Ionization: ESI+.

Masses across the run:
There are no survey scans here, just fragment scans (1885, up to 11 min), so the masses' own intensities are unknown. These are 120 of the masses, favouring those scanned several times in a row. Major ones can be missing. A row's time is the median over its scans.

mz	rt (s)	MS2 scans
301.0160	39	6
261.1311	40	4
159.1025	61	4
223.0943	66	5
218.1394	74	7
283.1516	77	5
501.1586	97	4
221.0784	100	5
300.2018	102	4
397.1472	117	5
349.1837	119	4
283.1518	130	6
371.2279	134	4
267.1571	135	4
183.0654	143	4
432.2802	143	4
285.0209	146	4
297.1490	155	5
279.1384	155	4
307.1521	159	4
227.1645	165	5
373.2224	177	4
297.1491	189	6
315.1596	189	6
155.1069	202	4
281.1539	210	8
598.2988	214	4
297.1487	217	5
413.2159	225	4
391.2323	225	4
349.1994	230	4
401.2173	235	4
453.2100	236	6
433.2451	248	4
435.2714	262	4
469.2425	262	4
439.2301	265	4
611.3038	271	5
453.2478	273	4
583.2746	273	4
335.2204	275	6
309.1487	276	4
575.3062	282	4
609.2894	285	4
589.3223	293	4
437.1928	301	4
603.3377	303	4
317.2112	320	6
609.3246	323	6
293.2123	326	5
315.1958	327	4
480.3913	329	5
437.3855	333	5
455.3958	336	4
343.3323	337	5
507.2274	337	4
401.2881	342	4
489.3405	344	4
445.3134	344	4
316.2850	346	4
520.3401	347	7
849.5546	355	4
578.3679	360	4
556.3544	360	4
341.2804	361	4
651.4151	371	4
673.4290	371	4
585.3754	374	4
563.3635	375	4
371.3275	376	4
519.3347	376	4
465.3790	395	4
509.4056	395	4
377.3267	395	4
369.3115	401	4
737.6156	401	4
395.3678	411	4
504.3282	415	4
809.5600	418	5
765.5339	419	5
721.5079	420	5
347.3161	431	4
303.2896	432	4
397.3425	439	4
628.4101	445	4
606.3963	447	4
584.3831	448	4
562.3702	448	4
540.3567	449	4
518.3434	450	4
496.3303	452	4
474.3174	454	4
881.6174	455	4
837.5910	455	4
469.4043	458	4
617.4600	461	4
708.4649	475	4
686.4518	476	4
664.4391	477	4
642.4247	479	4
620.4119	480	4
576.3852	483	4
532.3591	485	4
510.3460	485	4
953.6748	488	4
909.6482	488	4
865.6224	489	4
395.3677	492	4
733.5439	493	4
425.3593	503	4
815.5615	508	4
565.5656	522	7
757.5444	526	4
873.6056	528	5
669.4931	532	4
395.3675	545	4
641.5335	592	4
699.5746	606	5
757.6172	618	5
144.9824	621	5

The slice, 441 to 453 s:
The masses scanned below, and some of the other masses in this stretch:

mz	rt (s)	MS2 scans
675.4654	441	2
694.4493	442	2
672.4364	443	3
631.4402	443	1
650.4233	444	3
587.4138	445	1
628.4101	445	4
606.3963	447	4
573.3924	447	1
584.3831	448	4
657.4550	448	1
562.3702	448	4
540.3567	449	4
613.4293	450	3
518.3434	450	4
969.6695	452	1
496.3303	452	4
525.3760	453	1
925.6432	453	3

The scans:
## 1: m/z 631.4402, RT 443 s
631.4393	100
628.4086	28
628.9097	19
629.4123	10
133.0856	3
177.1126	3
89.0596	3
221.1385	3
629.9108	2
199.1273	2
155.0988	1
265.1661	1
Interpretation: Best ion formula, uncertain: C32H64NaO10+.

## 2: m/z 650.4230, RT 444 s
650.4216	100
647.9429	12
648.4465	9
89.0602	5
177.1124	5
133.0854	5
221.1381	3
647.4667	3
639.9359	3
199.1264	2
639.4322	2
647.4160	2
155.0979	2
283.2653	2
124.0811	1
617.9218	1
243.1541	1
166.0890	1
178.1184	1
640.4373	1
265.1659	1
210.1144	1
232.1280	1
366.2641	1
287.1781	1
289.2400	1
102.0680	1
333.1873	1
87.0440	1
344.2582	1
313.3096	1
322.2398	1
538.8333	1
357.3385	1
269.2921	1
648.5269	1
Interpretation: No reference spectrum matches. Formula: undetermined. Fragments with one fitting formula: 89.0602 C4H9O2+, 87.0440 C4H7O2+.

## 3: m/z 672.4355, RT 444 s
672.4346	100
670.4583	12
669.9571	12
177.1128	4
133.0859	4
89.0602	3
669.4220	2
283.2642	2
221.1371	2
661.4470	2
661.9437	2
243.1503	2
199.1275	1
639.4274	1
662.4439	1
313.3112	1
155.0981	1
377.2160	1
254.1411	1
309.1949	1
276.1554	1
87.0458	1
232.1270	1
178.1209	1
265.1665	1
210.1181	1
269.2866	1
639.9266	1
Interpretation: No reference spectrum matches. Formula: undetermined. Fragments with one fitting formula: 133.0859 C6H13O3+, 89.0602 C4H9O2+.

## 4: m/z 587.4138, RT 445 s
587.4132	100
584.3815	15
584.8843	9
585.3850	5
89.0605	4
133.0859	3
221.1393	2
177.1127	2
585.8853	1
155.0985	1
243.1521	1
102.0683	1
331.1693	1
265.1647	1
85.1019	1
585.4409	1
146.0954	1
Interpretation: Best ion formula, uncertain: C30H60NaO9+.

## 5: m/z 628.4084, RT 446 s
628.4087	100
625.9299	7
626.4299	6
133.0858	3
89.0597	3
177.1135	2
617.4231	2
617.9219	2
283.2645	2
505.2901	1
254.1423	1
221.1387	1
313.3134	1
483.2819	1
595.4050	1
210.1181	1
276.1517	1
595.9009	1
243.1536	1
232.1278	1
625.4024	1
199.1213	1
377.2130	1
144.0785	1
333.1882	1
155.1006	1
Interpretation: Best ion formula, uncertain: C30H62NO10S+. A better scan would help confirm this.

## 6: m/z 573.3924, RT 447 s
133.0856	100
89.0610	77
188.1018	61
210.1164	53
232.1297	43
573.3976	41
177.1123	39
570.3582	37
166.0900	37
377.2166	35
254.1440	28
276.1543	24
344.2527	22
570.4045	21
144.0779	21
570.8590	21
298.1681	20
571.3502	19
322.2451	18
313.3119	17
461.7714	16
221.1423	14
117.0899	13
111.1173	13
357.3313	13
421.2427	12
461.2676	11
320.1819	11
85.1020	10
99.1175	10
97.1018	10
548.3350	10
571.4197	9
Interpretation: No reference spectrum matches. Formula: undetermined. Fragments with one fitting formula: 133.0856 C6H13O3+, 111.1173 C8H15+.

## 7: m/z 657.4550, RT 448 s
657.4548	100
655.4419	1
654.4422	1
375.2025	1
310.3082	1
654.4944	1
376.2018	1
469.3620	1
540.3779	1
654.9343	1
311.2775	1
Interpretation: Best ion formula, uncertain: C34H66NaO10+. A better scan would help confirm this.

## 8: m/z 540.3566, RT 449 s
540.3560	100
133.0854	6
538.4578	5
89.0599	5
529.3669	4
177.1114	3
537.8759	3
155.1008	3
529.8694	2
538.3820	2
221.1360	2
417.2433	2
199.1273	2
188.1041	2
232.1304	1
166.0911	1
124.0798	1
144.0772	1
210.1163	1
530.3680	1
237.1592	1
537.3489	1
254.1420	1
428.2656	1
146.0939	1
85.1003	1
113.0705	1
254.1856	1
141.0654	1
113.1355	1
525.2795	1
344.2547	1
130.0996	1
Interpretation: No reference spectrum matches. Formula: undetermined. Fragments with one fitting formula: 141.0654 C6H9N2O2+, 113.0705 C5H9N2O+, 89.0599 C4H9O2+, 85.1003 C6H13+.

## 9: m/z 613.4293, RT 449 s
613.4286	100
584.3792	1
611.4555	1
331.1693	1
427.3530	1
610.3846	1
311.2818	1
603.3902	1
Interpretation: Best ion formula, uncertain: C32H62NaO9+. A better scan would help confirm this.

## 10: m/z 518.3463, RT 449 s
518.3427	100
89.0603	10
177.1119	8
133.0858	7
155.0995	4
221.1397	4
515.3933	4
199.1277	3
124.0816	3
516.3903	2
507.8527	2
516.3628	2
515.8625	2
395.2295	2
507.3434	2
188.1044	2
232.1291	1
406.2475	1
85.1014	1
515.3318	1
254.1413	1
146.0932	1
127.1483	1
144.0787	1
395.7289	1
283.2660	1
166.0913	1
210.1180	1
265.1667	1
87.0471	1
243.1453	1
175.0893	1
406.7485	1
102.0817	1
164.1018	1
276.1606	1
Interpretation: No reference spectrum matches. Formula: undetermined. Fragments with one fitting formula: 133.0858 C6H13O3+, 127.1483 C9H19+, 85.1014 C6H13+.

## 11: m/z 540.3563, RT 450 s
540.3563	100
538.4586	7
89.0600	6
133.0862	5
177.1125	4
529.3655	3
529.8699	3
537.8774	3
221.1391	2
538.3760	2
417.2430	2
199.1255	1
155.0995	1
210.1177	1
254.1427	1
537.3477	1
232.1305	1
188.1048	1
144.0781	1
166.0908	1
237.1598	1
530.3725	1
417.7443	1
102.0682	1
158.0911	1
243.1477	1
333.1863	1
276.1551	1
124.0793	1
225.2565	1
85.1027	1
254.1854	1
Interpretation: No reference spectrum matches. Formula: undetermined. Fragments with one fitting formula: 133.0862 C6H13O3+, 89.0600 C4H9O2+.

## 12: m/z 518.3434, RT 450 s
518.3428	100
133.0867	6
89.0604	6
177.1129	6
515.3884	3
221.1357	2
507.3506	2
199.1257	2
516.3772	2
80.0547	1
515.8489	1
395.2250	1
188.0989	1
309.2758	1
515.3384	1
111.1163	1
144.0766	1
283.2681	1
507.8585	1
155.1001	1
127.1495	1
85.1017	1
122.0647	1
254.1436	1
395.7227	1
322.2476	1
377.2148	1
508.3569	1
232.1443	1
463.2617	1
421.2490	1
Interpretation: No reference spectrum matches. Formula: undetermined. Fragments with one fitting formula: 144.0766 C5H10N3O2+, 111.1163 C8H15+, 85.1017 C6H13+.

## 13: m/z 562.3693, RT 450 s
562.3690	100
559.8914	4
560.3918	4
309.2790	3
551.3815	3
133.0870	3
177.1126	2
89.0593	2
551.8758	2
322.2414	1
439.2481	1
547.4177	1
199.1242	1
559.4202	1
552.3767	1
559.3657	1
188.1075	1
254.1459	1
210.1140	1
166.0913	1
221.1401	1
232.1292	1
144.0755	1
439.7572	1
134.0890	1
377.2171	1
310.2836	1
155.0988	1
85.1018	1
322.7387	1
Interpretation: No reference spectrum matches. Formula: undetermined. Fragments with one fitting formula: 89.0593 C4H9O2+, 85.1018 C6H13+.

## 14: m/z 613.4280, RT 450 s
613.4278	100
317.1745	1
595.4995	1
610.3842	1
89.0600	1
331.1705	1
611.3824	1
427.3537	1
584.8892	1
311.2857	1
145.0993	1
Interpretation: Best ion formula, uncertain: C32H62NaO9+. A better scan would help confirm this.

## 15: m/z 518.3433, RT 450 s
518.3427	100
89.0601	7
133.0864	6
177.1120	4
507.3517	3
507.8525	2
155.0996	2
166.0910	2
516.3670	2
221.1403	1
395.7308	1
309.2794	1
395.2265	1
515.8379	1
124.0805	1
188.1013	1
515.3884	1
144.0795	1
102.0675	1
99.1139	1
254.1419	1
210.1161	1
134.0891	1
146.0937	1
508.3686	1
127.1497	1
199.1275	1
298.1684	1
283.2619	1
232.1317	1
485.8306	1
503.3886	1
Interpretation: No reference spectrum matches. Formula: undetermined. Fragments with one fitting formula: 133.0864 C6H13O3+, 89.0601 C4H9O2+.

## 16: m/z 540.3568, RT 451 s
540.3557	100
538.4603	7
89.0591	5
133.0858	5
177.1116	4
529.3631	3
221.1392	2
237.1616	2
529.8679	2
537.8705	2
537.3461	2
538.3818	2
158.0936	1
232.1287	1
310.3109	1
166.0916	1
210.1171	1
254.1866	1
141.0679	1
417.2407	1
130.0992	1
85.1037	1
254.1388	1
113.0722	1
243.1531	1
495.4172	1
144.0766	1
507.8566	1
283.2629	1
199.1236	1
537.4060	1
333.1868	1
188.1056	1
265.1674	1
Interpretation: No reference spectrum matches. Formula: undetermined. Fragments with one fitting formula: 144.0766 C5H10N3O2+, 133.0858 C6H13O3+, 89.0591 C4H9O2+.

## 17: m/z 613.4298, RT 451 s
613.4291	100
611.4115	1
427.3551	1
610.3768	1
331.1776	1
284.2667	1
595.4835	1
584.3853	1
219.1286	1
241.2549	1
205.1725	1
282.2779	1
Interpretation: Best ion formula, uncertain: C32H62NaO9+. A better scan would help confirm this.

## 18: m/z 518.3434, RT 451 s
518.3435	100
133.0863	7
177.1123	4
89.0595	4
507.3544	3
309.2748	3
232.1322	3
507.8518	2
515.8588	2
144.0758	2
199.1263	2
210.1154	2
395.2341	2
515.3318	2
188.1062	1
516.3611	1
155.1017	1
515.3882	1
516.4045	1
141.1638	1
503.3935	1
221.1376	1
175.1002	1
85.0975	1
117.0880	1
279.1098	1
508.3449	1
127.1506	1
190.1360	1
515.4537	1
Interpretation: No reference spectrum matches. Formula: undetermined. Fragments with one fitting formula: 144.0758 C5H10N3O2+, 141.1638 C10H21+, 133.0863 C6H13O3+, 89.0595 C4H9O2+.

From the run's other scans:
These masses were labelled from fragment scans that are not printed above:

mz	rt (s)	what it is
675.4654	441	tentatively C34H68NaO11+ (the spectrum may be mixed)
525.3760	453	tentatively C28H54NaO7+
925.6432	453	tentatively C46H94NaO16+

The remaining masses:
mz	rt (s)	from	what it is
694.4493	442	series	likely an ethoxylated polymer, in a series with steps of C2H4O
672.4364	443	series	likely an ethoxylated polymer, in a series with steps of C2H4O
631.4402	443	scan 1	tentatively C32H64NaO10+
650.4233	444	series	likely an ethoxylated polymer, in a series with steps of C2H4O
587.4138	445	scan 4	tentatively C30H60NaO9+
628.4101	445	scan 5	tentatively C30H62NO10S+, in a PEG-type series, so probably a contaminant
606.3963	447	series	likely an ethoxylated polymer, in a series with steps of C2H4O
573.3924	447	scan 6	not assigned
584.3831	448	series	likely an ethoxylated polymer, in a series with steps of C2H4O
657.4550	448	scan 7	tentatively C34H66NaO10+
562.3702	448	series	likely an ethoxylated polymer, in a series with steps of C2H4O
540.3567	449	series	likely an ethoxylated polymer, in a series with steps of C2H4O
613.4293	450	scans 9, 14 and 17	tentatively C32H62NaO9+
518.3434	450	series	likely an ethoxylated polymer, in a series with steps of C2H4O
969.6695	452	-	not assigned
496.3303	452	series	likely an ethoxylated polymer, in a series with steps of C2H4O